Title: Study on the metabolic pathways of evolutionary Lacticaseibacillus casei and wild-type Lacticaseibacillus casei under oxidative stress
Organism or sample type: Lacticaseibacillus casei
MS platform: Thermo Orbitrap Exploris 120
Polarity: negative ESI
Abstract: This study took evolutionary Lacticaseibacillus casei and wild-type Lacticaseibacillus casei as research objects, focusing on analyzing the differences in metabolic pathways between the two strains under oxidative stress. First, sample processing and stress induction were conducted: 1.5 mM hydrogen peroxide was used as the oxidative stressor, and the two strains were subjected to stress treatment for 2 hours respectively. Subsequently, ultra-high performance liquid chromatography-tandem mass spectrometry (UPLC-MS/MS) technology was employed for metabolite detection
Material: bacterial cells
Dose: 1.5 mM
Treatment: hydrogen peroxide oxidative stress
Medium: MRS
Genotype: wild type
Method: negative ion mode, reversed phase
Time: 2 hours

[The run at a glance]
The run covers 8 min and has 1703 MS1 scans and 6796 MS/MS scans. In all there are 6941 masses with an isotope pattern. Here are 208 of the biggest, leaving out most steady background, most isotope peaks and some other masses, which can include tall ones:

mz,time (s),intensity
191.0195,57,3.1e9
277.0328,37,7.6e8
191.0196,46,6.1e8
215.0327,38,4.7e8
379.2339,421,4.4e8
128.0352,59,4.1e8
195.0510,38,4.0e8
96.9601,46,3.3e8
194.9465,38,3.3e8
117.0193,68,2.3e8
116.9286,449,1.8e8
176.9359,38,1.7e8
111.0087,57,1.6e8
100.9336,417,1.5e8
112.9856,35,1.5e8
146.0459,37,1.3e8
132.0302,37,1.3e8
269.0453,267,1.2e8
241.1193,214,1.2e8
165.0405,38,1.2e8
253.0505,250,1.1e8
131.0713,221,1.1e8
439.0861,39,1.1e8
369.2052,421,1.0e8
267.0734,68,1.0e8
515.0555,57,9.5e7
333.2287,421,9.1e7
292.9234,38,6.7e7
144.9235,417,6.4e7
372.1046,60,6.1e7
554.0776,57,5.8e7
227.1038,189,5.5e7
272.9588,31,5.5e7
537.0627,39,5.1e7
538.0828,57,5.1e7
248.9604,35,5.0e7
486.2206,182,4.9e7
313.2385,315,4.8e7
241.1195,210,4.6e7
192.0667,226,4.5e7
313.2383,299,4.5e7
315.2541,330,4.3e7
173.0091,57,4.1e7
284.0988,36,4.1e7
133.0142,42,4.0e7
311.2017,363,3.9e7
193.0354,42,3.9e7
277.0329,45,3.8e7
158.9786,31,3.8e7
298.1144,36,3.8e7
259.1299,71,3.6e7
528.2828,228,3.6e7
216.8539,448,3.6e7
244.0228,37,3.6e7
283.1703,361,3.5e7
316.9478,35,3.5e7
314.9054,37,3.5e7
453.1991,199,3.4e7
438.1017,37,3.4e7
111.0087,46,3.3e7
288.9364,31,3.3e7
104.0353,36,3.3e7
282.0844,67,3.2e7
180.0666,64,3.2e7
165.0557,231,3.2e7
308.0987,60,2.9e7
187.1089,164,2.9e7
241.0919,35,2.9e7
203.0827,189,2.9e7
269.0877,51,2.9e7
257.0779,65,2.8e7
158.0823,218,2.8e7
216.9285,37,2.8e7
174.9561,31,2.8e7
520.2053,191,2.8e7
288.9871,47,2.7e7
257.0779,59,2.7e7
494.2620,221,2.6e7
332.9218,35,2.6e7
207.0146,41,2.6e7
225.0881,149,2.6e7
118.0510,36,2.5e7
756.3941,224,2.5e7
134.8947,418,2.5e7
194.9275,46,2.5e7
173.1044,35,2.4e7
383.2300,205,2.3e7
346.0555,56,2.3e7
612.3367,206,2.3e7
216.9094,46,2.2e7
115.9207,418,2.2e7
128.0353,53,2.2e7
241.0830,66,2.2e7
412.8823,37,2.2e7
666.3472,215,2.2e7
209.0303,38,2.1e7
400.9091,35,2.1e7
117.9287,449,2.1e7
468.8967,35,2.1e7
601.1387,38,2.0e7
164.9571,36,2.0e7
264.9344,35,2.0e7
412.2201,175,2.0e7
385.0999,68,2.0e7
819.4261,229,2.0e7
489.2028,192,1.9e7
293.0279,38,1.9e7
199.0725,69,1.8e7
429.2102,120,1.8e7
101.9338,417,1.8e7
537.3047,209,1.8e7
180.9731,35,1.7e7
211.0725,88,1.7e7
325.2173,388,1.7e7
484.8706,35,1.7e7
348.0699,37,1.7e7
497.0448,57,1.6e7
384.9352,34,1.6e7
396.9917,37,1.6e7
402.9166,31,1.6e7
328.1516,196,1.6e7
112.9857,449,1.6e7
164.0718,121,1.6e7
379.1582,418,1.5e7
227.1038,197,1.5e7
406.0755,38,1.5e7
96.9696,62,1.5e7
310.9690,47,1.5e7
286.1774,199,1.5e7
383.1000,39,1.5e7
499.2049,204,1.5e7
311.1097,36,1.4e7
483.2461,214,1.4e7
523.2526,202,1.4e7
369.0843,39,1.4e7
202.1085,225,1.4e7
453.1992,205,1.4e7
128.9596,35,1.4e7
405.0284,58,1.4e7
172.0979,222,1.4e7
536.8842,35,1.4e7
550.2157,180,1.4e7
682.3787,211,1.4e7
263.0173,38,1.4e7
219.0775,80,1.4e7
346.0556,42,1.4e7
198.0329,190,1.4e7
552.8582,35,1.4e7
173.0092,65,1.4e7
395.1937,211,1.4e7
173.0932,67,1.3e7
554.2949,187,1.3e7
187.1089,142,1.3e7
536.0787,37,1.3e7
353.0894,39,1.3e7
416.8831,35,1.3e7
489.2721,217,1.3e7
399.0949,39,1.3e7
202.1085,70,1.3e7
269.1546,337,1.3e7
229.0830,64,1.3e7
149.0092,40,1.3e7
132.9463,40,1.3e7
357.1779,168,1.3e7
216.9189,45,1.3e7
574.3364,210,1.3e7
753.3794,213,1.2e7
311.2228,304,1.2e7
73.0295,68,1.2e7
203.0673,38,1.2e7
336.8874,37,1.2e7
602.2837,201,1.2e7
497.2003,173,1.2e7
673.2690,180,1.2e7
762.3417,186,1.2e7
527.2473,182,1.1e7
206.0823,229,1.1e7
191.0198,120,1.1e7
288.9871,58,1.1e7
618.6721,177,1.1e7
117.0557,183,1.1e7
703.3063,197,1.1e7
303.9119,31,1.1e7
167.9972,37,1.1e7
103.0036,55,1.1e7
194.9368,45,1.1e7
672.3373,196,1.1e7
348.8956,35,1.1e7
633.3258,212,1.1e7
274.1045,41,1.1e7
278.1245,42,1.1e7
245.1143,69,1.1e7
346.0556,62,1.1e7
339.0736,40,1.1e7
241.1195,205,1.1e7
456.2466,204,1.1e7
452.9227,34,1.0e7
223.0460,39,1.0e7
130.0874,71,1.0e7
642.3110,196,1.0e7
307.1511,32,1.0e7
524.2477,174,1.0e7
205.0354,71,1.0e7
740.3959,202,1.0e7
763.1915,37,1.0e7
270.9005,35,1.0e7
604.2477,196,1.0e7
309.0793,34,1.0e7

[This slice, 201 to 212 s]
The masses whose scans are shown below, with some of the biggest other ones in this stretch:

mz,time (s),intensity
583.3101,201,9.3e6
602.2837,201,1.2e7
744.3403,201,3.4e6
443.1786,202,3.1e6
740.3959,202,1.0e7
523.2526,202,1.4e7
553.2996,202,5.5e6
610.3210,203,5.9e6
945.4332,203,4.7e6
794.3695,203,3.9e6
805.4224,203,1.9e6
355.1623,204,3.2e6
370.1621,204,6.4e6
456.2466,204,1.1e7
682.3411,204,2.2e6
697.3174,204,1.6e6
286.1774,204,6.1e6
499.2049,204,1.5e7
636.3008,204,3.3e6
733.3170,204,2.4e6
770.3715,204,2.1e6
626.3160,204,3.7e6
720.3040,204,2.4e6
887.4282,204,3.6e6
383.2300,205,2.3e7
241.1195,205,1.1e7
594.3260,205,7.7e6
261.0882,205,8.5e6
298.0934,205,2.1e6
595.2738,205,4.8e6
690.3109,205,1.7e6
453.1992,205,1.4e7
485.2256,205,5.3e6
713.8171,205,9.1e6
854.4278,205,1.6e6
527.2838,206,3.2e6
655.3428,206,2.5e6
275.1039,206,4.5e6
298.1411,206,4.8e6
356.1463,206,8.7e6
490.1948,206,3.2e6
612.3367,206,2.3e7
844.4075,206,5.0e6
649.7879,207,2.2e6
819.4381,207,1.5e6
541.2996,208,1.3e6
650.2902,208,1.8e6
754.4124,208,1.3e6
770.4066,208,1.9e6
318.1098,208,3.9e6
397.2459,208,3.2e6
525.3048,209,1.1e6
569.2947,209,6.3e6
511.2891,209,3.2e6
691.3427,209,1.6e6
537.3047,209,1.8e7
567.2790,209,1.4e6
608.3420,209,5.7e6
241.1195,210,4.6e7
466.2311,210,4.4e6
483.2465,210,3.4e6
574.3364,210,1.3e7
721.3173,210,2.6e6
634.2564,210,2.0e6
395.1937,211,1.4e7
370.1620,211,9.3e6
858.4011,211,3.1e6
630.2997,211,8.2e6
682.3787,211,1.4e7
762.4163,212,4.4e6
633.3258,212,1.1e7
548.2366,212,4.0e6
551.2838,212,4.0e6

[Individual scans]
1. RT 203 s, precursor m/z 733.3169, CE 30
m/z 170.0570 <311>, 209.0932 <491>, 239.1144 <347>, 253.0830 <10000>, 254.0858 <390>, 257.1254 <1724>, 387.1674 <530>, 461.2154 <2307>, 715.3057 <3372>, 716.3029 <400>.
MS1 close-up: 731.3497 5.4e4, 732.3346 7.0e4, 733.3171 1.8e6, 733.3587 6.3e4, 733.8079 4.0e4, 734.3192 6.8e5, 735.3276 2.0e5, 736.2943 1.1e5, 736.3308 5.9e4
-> Ion C32H45N8O12-, likely [M-H]- of C32H46N8O12; structure open.
Assigned peaks:
m/z 209.0932 C10H13N2O3-
m/z 253.0830 C11H13N2O5-
m/z 257.1254 C10H17N4O4-
m/z 387.1674 C19H23N4O5-
m/z 715.3057 C32H43N8O11- (loss of H2O)

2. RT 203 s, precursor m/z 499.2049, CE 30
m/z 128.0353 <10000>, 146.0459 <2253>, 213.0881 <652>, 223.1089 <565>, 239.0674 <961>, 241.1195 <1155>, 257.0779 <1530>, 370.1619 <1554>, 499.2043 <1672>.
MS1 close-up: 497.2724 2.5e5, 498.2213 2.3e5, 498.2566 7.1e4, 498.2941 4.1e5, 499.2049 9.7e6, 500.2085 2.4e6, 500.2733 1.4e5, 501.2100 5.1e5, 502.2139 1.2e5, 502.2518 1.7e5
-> Ion C21H31N4O10-, likely [M-H]- of C21H32N4O10; structure open.
Assigned peaks:
m/z 128.0353 C5H6NO3-
m/z 146.0459 C5H8NO4-
m/z 213.0881 C9H13N2O4-
m/z 223.1089 C11H15N2O3-
m/z 239.0674 C10H11N2O5-
m/z 241.1195 C11H17N2O4-
m/z 257.0779 C10H13N2O6-
m/z 370.1619 C16H24N3O7-
m/z 499.2043 precursor
Ranked candidates for C21H32N4O10 [M-H]-:
0.09 CCC(C)C(NC(=O)C1CCC(=O)N1)C(=O)NC(CCC(=O)O)C(=O)NC(CCC(=O)O)C(=O)O (in silico)
0.08 CC(C)CC(NC(=O)C1CCC(=O)N1)C(=O)NC(CCC(=O)O)C(=O)NC(CCC(=O)O)C(=O)O (in silico)
0.83 none of these

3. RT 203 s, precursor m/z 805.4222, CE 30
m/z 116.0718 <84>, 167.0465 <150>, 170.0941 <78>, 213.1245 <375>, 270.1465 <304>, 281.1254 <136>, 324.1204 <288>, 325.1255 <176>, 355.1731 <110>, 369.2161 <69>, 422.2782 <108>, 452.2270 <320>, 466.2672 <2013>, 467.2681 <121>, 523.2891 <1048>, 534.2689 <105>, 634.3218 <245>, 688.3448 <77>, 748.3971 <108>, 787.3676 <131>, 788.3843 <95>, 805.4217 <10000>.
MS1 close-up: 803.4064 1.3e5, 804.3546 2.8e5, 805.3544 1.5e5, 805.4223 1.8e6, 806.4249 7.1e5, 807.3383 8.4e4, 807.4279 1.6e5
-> Ion C36H57N10O11-, likely [M-H]- of C36H58N10O11; structure open.
Assigned peaks:
m/z 116.0718 C5H10NO2-
m/z 167.0465 C7H7N2O3-
m/z 213.1245 C10H17N2O3-
m/z 281.1254 C12H17N4O4-
m/z 324.1204 C14H18N3O6-
m/z 325.1255 C11H21N2O9-
m/z 452.2270 C19H30N7O6-
m/z 534.2689 C24H36N7O7-
m/z 805.4217 precursor
Ranked candidates for C36H58N10O11 [M-H]-:
0.14 CC(C)C(NC(=O)C1CCCN1C(=O)CNC(=O)C(NC(=O)C1CCCN1C(=O)CNC(=O)C(CCC(N)=O)NC(=O)C1CCCN1C(=O)CN)C(C)C)C(=O)O (in silico)
0.86 none of these

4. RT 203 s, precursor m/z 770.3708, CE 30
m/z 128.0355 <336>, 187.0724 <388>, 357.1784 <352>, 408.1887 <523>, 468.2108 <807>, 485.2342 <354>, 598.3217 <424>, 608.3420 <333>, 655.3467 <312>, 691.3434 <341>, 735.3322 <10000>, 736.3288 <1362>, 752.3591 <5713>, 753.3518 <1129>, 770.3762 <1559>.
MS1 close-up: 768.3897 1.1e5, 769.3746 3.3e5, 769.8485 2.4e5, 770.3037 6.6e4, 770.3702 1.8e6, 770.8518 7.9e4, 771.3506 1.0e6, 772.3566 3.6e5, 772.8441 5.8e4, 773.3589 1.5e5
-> Neutral losses: H2O to 752.3591, H2O + NH3 to 735.3322.

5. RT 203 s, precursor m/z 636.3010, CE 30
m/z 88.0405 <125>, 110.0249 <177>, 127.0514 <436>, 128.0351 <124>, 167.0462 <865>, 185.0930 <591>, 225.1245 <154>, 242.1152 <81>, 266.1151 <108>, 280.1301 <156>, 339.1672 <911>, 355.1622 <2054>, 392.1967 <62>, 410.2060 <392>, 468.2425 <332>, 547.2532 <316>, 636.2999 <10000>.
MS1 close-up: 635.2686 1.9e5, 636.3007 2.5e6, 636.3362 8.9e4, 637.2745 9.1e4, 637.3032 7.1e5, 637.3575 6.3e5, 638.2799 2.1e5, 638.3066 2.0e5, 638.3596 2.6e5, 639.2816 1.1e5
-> Best ion formula, uncertain: C28H42N7O10-.
Assigned peaks:
m/z 88.0405 C3H6NO2-
m/z 110.0249 C5H4NO2-
m/z 127.0514 C5H7N2O2-
m/z 128.0351 C5H6NO3-
m/z 167.0462 C7H7N2O3-
m/z 185.0930 C8H13N2O3-
m/z 225.1245 C11H17N2O3-
m/z 280.1301 C13H18N3O4-
m/z 339.1672 C15H23N4O5-
m/z 355.1622 C15H23N4O6-
m/z 468.2425 C16H34N7O9-
m/z 547.2532 C25H35N6O8- (loss of C3H7NO2)
m/z 636.2999 precursor

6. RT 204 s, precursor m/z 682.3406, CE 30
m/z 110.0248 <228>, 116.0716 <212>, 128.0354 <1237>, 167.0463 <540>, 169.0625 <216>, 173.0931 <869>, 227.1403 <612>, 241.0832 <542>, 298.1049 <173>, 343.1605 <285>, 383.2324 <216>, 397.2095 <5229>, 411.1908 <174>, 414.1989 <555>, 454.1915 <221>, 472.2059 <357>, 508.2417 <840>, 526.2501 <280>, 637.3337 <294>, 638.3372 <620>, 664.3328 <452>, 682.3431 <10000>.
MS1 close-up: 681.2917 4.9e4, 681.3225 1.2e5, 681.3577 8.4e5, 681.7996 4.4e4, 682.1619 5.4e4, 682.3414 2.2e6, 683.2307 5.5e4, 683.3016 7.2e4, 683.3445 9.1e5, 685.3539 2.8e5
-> Small ions: 173.0931 C7H13N2O3-, 128.0354 C5H6NO3-.

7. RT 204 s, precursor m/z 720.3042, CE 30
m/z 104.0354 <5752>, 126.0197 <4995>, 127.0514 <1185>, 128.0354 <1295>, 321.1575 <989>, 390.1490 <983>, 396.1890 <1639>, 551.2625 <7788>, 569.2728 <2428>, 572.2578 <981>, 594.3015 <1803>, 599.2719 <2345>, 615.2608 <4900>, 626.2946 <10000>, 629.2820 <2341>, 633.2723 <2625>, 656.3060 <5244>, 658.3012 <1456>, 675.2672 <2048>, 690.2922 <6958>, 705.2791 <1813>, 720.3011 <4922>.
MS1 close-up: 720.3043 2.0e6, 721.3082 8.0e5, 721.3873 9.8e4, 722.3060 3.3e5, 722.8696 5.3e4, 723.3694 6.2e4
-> Best ion formula, uncertain: C32H46N7O10S-.
Assigned peaks:
m/z 104.0354 C3H6NO3-
m/z 126.0197 C5H4NO3-
m/z 127.0514 C5H7N2O2-
m/z 128.0354 C5H6NO3-
m/z 321.1575 C15H21N4O4-
m/z 396.1890 C17H26N5O6-
m/z 569.2728 C28H37N6O7-
m/z 599.2719 C30H39N4O9-
m/z 615.2608 C29H39N6O7S-
m/z 626.2946 C30H40N7O8- (loss of C2H6O2S)
m/z 629.2820 C31H41N4O10- (loss of CH5N3S)
m/z 633.2723 C29H41N6O8S- (loss of C3H5NO2)
m/z 656.3060 C31H42N7O9- (loss of CH4OS)
m/z 658.3012 C31H44N7O7S- (loss of CH2O3)
m/z 690.2922 C31H44N7O9S- (loss of CH2O)
m/z 705.2791 C31H43N7O10S-•
m/z 720.3011 precursor

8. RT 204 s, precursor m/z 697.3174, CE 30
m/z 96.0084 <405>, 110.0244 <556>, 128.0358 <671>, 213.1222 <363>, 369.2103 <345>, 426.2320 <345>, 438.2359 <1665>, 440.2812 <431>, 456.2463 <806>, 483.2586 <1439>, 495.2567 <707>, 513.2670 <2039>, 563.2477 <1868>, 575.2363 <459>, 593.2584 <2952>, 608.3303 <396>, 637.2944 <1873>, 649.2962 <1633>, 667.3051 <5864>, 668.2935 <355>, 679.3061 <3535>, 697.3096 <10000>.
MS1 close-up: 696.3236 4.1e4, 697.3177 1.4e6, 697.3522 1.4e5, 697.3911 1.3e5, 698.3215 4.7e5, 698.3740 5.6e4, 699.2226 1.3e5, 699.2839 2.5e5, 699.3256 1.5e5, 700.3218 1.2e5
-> Neutral losses: H2O to 679.3061. Small ions: 110.0244 C5H4NO2-.

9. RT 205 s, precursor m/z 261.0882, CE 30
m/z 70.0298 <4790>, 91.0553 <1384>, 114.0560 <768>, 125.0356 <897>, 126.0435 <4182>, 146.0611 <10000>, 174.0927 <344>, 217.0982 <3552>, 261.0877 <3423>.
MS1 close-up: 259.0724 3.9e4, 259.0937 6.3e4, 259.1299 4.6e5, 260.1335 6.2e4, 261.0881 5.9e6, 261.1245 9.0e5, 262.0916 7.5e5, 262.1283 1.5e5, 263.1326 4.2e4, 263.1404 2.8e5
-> [M-H]- of C13H14N2O4; a weak lead is O=C(O)CC1NC(=O)C(Cc2ccccc2)NC1=O or something close to it.
Assigned peaks:
m/z 70.0298 C3H4NO-
m/z 91.0553 C7H7-
m/z 114.0560 C5H8NO2-
m/z 125.0356 C5H5N2O2-
m/z 126.0435 C5H6N2O2-•
m/z 146.0611 C9H8NO-
m/z 217.0982 C12H13N2O2- (loss of CO2)
m/z 261.0877 precursor

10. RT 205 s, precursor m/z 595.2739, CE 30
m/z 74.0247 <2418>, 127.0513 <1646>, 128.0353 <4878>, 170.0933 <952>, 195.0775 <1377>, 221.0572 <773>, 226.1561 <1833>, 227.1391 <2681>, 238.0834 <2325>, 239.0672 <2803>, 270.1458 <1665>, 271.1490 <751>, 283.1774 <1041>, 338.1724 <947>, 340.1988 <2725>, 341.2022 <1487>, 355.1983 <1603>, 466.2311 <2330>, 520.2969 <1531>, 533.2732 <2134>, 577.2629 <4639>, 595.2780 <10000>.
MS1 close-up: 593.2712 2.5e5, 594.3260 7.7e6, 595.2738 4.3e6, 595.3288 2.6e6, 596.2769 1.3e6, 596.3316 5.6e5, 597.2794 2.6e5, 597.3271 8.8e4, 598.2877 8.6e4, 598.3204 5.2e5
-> Tentative formulas, best first: C26H39N6O10- 0.74. Under C26H39N6O10-: assigned ions: 577.2629 C26H37N6O9-, 533.2732 C25H37N6O7-, 466.2311 C21H32N5O7-, 341.2022 C24H25N2-, 340.1988 C15H26N5O4-, 338.1724 C16H24N3O5-, 283.1774 C13H23N4O3-, 270.1458 C12H20N3O4-, 239.0672 C10H11N2O5-, 238.0834 C10H12N3O4-, 226.1561 C11H20N3O2-, 195.0775 C9H11N2O3-, 170.0933 C7H12N3O2-, 128.0353 C5H6NO3-, 127.0513 C5H7N2O2-, 74.0247 C2H4NO2-. Neutral losses: H2O to 577.2629, C5H7NO3 to 466.2311.

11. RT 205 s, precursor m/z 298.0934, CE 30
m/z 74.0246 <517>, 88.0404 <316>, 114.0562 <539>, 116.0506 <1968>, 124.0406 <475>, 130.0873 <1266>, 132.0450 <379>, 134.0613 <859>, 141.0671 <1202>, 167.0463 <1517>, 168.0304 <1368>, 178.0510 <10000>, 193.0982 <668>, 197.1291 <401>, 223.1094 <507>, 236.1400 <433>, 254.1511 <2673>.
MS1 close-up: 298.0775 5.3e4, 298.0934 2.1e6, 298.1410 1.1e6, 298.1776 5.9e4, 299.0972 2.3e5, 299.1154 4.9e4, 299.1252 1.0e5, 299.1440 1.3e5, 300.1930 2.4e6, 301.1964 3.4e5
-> Ion C13H16NO7-, likely [M-H]- of C13H17NO7; structure open.
Assigned peaks:
m/z 74.0246 C2H4NO2-
m/z 114.0562 C5H8NO2-
m/z 116.0506 C8H6N-
m/z 124.0406 C6H6NO2-
m/z 130.0873 C6H12NO2-
m/z 134.0613 C8H8NO-
m/z 168.0304 C7H6NO4-
m/z 178.0510 C9H8NO3-
Ranked candidates for C13H17NO7 [M-H]-:
0.07 O=C(O)c1ccccc1NC1OC(CO)C(O)C(O)C1O
0.06 N-(4-carboxyphenyl)hexopyranosylamine, O=C(O)c1ccc(NC2OC(CO)C(O)C(O)C2O)cc1
0.87 none of these

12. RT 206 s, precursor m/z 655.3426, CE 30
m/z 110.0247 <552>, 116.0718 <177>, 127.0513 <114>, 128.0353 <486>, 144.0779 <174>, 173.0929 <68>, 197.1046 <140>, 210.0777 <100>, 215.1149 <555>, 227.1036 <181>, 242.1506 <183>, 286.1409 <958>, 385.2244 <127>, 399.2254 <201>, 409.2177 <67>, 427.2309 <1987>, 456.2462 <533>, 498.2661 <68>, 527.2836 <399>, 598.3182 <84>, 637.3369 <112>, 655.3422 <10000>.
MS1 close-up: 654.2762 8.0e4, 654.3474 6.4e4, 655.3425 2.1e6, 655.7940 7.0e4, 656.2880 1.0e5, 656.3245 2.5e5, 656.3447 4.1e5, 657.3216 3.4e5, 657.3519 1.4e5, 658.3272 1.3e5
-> Best ion formula, uncertain: C28H47N8O10-.
Assigned peaks:
m/z 110.0247 C5H4NO2-
m/z 116.0718 C5H10NO2-
m/z 127.0513 C5H7N2O2-
m/z 128.0353 C5H6NO3-
m/z 144.0779 C5H10N3O2-
m/z 197.1046 C8H13N4O2-
m/z 215.1149 C8H15N4O3-
m/z 227.1036 C10H15N2O4-
m/z 242.1506 C11H20N3O3-
m/z 286.1409 C12H20N3O5-
m/z 385.2244 C21H29N4O3-
m/z 456.2462 C20H34N5O7-
m/z 527.2836 C23H39N6O8-
m/z 655.3422 precursor

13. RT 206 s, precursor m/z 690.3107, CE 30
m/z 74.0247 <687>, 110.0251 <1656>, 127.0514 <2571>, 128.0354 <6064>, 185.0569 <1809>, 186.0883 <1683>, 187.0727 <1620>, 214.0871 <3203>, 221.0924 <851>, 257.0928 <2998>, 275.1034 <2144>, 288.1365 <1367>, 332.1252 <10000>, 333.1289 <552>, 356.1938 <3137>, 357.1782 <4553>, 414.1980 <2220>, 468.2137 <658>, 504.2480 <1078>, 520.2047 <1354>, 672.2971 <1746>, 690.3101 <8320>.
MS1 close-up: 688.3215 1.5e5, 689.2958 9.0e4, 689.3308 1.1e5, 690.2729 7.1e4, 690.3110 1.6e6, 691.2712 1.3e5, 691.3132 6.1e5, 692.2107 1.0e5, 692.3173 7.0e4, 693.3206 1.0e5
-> Tentative formulas, best first: C38H43F3N5O2S- 0.53. Top candidate: [M-H]- of C38H44F3N5O2S. Under C38H43F3N5O2S-: fragment formulas: 672.2971 C38H41F3N5OS-, 520.2047 C30H29F3N3S-, 288.1365 C10H21F3N3OS-, 275.1034 C12H17F2N2OS-, 257.0928 C12H15F2N2S-, 221.0924 C9H15F2N2S-, 214.0871 C13H12NO2-, 187.0727 C5H13F2N2OS-, 186.0883 C5H14F2N3S-, 185.0569 C5H11F2N2OS-, 128.0354 C3H8F2NS-, 127.0514 C5H7N2O2-, 110.0251 C5H4NO2-, 74.0247 C2H4NO2-.

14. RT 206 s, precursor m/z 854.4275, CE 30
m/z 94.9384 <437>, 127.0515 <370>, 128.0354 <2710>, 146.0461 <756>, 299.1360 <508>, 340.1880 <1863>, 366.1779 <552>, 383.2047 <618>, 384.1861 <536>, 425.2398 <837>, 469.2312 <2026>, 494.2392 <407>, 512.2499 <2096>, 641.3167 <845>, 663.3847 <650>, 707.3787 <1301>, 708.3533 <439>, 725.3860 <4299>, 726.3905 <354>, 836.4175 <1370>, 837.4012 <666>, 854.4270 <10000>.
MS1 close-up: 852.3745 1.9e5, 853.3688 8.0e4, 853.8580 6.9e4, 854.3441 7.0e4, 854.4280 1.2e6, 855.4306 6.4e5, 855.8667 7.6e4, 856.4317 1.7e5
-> Neutral losses: NH3 to 837.4012, H2O to 836.4175, C5H7NO3 to 725.3860. Small ions: 146.0461 C5H8NO4-, 128.0354 C5H6NO3-, 127.0515 C5H7N2O2-.

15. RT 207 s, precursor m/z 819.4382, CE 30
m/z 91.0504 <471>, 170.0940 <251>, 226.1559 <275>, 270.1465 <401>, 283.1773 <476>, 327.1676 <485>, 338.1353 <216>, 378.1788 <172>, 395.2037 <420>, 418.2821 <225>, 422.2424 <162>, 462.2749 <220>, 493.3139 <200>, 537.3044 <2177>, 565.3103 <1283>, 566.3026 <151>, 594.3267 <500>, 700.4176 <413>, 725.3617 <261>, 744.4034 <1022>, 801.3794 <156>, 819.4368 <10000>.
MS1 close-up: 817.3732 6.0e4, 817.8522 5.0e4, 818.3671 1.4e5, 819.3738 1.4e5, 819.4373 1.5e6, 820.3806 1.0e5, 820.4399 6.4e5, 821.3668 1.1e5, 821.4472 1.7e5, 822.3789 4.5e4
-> Best ion formula, uncertain: C37H59N10O11-.
Assigned peaks:
m/z 91.0504 C2H7N2O2-
m/z 170.0940 C7H12N3O2-
m/z 226.1559 C11H20N3O2-
m/z 283.1773 C13H23N4O3-
m/z 327.1676 C14H23N4O5-
m/z 338.1353 C15H20N3O6-
m/z 422.2424 C21H28N9O-
m/z 725.3617 C35H49N8O9-
m/z 744.4034 C35H54N9O9- (loss of C2H5NO2)
m/z 819.4368 precursor

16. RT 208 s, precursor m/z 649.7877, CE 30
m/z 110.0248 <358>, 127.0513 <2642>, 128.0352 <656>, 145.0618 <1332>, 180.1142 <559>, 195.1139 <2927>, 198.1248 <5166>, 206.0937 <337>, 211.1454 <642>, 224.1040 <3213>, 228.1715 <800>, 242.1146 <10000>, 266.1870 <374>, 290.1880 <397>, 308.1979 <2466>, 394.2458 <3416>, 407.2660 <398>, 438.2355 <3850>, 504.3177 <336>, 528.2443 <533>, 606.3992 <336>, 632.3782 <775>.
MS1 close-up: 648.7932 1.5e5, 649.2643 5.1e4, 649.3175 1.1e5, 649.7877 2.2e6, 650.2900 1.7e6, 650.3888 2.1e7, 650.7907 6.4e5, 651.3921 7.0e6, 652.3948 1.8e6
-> Small ions: 145.0618 C5H9N2O3-, 128.0352 C5H6NO3-, 127.0513 C5H7N2O2-. The spectrum may be mixed.

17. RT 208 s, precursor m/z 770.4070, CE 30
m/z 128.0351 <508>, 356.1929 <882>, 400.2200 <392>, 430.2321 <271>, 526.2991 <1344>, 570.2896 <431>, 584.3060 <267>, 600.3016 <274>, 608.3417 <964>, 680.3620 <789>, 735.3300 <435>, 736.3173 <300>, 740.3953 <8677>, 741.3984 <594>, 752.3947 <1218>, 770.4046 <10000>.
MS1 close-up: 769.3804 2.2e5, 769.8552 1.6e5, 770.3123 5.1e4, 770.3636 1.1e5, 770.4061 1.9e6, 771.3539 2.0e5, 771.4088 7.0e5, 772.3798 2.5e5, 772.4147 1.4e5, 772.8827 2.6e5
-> Neutral losses: H2O to 752.3947, CH2O to 740.3953. Small ions: 128.0351 C5H6NO3-.

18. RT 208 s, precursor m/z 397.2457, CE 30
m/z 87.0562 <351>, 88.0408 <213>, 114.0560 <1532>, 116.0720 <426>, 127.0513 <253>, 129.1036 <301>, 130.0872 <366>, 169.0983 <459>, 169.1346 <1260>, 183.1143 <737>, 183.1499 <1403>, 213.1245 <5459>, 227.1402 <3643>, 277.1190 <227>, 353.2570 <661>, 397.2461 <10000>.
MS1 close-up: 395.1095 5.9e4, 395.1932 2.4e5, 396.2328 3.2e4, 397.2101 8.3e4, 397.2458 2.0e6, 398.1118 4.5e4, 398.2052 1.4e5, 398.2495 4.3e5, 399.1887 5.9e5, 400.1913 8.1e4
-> [M-H]- of C19H34N4O5; a weak lead is CCC(C)C(NC(=O)C1CCCN1C(=O)C(NC(=O)C(C)N)C(C)C)C(=O)O or something close to it.
Assigned peaks:
m/z 87.0562 C3H7N2O-
m/z 114.0560 C5H8NO2-
m/z 116.0720 C5H10NO2-
m/z 127.0513 C5H7N2O2-
m/z 129.1036 C6H13N2O-
m/z 130.0872 C6H12NO2-
m/z 169.0983 C8H13N2O2-
m/z 169.1346 C9H17N2O-
m/z 183.1143 C9H15N2O2-
m/z 183.1499 C10H19N2O-
m/z 213.1245 C10H17N2O3-
m/z 227.1402 C11H19N2O3-
m/z 397.2461 precursor
Ranked candidates for C19H34N4O5 [M-H]-:
0.07 CCC(C)C(NC(=O)C1CCCN1C(=O)C(NC(=O)C(C)N)C(C)C)C(=O)O
0.04 CCC(C)C(NC(=O)C(C)N)C(=O)N1CCCC1C(=O)NC(C(=O)O)C(C)C (in silico)
0.03 CCC(C)C(N)C(=O)NC(C)C(=O)N1CCCC1C(=O)NC(C(=O)O)C(C)C (in silico)
0.86 none of these

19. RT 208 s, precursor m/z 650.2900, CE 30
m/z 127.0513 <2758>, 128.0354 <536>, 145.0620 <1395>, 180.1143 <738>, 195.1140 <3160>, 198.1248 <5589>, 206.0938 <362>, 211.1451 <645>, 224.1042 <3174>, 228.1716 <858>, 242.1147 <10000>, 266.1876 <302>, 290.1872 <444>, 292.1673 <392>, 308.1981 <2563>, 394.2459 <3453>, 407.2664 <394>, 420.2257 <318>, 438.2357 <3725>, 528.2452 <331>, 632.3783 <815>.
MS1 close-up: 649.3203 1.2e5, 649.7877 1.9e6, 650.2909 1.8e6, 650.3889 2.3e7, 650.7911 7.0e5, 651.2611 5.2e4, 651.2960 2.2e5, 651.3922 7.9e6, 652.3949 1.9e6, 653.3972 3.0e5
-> Tentative formulas, best first: C27H40N9O10- 0.13. Small ions: 145.0620 C5H9N2O3-, 128.0354 C5H6NO3-, 127.0513 C5H7N2O2-. The spectrum may be mixed.

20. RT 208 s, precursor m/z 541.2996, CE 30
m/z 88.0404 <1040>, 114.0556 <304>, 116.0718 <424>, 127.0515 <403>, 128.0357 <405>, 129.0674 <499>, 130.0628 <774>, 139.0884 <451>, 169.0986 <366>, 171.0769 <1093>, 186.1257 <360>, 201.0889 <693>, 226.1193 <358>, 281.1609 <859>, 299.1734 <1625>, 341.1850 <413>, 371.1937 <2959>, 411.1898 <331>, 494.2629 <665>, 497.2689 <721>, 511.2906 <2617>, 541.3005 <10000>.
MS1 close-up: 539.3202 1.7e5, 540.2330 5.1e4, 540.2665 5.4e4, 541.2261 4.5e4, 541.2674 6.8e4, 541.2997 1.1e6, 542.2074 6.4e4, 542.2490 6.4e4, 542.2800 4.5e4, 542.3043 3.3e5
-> Ion C24H41N6O8-, likely [M-H]- of C24H42N6O8; structure open.
Assigned peaks:
m/z 88.0404 C3H6NO2-
m/z 114.0556 C5H8NO2-
m/z 116.0718 C5H10NO2-
m/z 127.0515 C5H7N2O2-
m/z 128.0357 C5H6NO3-
m/z 129.0674 C5H9N2O2-
m/z 130.0628 C4H8N3O2-
m/z 139.0884 C7H11N2O-
m/z 169.0986 C8H13N2O2-
m/z 171.0769 C7H11N2O3-
m/z 186.1257 C8H16N3O2-
m/z 226.1193 C10H16N3O3-
m/z 281.1609 C12H25O7-
m/z 341.1850 C17H27NO6-•
m/z 371.1937 C16H27N4O6-
m/z 411.1898 C20H29NO8-•
m/z 494.2629 C23H36N5O7- (loss of CH5NO)
m/z 541.3005 precursor

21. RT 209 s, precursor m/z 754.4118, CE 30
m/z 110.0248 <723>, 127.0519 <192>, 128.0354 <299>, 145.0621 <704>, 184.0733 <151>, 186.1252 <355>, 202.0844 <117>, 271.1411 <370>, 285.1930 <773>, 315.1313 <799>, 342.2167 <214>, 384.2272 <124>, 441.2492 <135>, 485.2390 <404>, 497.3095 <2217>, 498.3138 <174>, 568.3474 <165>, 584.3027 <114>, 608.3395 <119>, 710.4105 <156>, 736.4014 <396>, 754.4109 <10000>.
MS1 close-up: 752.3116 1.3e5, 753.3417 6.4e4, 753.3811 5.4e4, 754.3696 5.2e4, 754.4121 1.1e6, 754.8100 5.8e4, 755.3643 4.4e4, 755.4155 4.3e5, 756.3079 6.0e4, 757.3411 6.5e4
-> Neutral losses: H2O to 736.4014. Small ions: 145.0621 C5H9N2O3-, 128.0354 C5H6NO3-, 110.0248 C5H4NO2-.

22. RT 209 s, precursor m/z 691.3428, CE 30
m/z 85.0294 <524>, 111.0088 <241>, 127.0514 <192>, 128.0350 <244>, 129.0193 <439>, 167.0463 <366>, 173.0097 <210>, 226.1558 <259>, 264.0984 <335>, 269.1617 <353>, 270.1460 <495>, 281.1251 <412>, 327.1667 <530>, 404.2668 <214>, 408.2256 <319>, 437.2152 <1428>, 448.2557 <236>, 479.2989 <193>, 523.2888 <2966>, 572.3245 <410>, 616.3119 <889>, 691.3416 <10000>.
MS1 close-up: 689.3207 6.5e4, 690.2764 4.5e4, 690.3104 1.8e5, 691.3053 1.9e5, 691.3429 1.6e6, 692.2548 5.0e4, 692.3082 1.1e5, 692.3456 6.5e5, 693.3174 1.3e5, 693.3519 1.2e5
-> Best ion formula, uncertain: C31H47N8O10-.
Assigned peaks:
m/z 85.0294 C4H5O2-
m/z 111.0088 C5H3O3-
m/z 127.0514 C5H7N2O2-
m/z 128.0350 C5H6NO3-
m/z 129.0193 C5H5O4-
m/z 167.0463 C7H7N2O3-
m/z 173.0097 C6H5O6-
m/z 226.1558 C11H20N3O2-
m/z 264.0984 C12H14N3O4-
m/z 269.1617 C12H21N4O3-
m/z 270.1460 C12H20N3O4-
m/z 404.2668 C21H34N5O3-
m/z 408.2256 C19H30N5O5-
m/z 479.2989 C23H39N6O5-
m/z 523.2888 C24H39N6O7-
m/z 691.3416 precursor

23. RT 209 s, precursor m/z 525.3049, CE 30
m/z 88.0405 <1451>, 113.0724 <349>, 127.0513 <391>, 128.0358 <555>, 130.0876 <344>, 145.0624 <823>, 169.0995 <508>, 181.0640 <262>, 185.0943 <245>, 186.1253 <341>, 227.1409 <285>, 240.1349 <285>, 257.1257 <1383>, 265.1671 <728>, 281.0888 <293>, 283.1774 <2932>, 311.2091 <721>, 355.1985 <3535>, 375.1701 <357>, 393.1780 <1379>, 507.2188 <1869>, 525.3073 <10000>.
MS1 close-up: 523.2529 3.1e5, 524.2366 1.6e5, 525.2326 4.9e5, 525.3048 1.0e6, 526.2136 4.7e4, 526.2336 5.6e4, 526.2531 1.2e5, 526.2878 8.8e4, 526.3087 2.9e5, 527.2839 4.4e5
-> Small ions: 130.0876 C6H12NO2-, 127.0513 C5H7N2O2-, 113.0724 C5H9N2O-, 88.0405 C3H6NO2-.

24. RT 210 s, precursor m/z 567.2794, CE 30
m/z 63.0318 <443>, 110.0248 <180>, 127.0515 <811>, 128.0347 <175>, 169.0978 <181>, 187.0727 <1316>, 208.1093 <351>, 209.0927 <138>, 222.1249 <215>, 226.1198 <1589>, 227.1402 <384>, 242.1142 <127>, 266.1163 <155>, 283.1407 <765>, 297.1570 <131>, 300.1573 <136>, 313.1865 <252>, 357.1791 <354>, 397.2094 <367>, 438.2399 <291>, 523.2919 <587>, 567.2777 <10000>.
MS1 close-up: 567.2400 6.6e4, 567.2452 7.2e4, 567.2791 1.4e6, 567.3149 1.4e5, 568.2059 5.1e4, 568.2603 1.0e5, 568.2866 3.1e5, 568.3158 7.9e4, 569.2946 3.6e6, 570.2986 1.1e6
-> Ion C25H39N6O9-, likely [M-H]- of C25H40N6O9; structure open.
Assigned peaks:
m/z 110.0248 C5H4NO2-
m/z 127.0515 C5H7N2O2-
m/z 128.0347 C5H6NO3-
m/z 169.0978 C8H13N2O2-
m/z 187.0727 C7H11N2O4-
m/z 208.1093 C10H14N3O2-
m/z 209.0927 C10H13N2O3-
m/z 222.1249 C11H16N3O2-
m/z 226.1198 C10H16N3O3-
m/z 227.1402 C11H19N2O3-
m/z 242.1142 C10H16N3O4-
m/z 297.1570 C13H21N4O4-
m/z 300.1573 C13H22N3O5-
m/z 313.1865 C13H29O8-
m/z 357.1791 C17H27NO7-•
m/z 397.2094 C18H29N4O6-
m/z 567.2777 precursor

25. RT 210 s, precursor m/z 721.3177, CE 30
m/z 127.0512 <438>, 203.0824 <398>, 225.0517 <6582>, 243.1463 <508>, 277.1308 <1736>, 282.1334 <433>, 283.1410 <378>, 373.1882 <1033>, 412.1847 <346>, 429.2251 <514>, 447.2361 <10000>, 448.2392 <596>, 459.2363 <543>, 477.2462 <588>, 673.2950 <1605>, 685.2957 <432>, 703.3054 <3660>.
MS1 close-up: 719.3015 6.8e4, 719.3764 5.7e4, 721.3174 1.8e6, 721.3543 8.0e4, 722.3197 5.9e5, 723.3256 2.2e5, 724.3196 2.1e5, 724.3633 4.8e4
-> Ion C31H45N8O12-, likely [M-H]- of C31H46N8O12; structure open.
Assigned peaks:
m/z 127.0512 C5H7N2O2-
m/z 225.0517 C9H9N2O5-
m/z 243.1463 C10H19N4O3-
m/z 277.1308 C13H17N4O3-
m/z 373.1882 C19H25N4O4-
m/z 459.2363 C22H31N6O5-
m/z 673.2950 C30H41N8O10- (loss of CH4O2)
m/z 685.2957 C31H41N8O10- (loss of 2 H2O)
m/z 703.3054 C31H43N8O11- (loss of H2O)

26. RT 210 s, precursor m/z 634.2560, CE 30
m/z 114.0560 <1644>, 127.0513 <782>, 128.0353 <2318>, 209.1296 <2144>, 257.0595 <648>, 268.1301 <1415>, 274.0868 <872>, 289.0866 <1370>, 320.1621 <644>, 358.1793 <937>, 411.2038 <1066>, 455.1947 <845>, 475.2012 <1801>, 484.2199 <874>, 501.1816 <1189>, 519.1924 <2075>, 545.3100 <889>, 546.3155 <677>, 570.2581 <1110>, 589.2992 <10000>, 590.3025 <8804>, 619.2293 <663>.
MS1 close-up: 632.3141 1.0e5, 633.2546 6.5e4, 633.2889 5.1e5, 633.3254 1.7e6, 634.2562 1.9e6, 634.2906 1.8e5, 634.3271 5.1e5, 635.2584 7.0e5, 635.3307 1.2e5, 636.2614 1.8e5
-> Ion C29H40N5O9S-, likely [M-H]- of C29H41N5O9S; structure open. Much of the strong signal is not assigned to this ion.

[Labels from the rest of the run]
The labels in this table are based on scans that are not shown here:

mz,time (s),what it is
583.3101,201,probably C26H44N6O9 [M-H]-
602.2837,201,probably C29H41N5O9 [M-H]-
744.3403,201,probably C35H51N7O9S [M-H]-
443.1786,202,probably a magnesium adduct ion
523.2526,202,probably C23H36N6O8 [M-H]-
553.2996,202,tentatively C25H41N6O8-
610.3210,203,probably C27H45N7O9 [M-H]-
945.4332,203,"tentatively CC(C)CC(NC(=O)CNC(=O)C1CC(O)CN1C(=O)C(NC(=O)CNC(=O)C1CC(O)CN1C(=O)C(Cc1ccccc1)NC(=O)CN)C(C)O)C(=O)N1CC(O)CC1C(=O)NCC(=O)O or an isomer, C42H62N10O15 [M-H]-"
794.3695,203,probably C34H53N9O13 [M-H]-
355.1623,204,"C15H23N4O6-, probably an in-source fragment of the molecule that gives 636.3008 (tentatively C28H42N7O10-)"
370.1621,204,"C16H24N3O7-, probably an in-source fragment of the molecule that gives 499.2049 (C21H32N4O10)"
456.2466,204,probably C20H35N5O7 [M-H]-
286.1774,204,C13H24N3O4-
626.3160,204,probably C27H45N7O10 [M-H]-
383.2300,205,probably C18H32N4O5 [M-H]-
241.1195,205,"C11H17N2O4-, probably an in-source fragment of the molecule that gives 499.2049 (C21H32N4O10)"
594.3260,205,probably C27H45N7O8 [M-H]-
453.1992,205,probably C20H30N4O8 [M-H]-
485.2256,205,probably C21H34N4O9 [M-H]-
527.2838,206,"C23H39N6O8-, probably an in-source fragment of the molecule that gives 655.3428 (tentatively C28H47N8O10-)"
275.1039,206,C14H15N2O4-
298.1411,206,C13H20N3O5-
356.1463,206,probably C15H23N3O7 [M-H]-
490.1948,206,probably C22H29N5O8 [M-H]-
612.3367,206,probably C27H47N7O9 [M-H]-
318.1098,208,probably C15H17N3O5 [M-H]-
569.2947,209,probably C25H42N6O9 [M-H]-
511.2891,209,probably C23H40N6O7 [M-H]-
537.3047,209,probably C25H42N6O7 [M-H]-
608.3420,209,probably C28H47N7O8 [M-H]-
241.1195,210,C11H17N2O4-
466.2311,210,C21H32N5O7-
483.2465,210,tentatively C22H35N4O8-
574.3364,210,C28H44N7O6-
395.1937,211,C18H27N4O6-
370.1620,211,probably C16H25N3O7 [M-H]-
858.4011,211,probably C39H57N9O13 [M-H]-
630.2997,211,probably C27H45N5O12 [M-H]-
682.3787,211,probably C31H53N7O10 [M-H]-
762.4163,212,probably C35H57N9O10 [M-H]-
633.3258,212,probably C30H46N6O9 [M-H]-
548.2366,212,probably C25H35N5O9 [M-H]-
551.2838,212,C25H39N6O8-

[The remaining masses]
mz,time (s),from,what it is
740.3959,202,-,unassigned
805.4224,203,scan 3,probably C36H58N10O11 [M-H]-
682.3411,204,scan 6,unassigned
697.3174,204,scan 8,unassigned
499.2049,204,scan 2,probably C21H32N4O10 [M-H]-
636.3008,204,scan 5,tentatively C28H42N7O10-
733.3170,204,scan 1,probably C32H46N8O12 [M-H]-
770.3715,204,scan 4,unassigned
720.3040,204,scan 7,tentatively C32H46N7O10S-
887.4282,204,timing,probably [M-H+CH3COONa]- of the molecule that gives 805.4224 (C36H58N10O11)
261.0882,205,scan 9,"tentatively O=C(O)CC1NC(=O)C(Cc2ccccc2)NC1=O or an isomer, C13H14N2O4 [M-H]-"
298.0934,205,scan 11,probably C13H17NO7 [M-H]-
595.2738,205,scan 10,unassigned
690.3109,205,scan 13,unassigned
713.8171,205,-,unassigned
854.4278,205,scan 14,unassigned
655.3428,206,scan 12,tentatively C28H47N8O10-
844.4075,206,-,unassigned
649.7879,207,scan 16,unassigned
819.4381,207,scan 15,tentatively C37H59N10O11-
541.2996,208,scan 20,probably C24H42N6O8 [M-H]-
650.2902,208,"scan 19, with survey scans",probably an isotope peak of 649.7879
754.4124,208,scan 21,unassigned
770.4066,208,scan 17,unassigned
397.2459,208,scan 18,"tentatively CCC(C)C(NC(=O)C1CCCN1C(=O)C(NC(=O)C(C)N)C(C)C)C(=O)O or an isomer, C19H34N4O5 [M-H]-"
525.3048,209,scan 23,unassigned
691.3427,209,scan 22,tentatively C31H47N8O10-
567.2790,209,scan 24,probably C25H40N6O9 [M-H]-
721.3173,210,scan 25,probably C31H46N8O12 [M-H]-
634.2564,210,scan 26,probably C29H41N5O9S [M-H]- (the spectrum may be mixed)

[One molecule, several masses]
- At 203 s, 2 masses probably come from one molecule, C36H58N10O11: 805.4224 [M-H]- and 887.4282 [M-H+CH3COONa]-.
- At 204 s, 3 masses probably come from one molecule, C21H32N4O10: 499.2049 [M-H]-, 241.1195 fragment and 370.1621 fragment.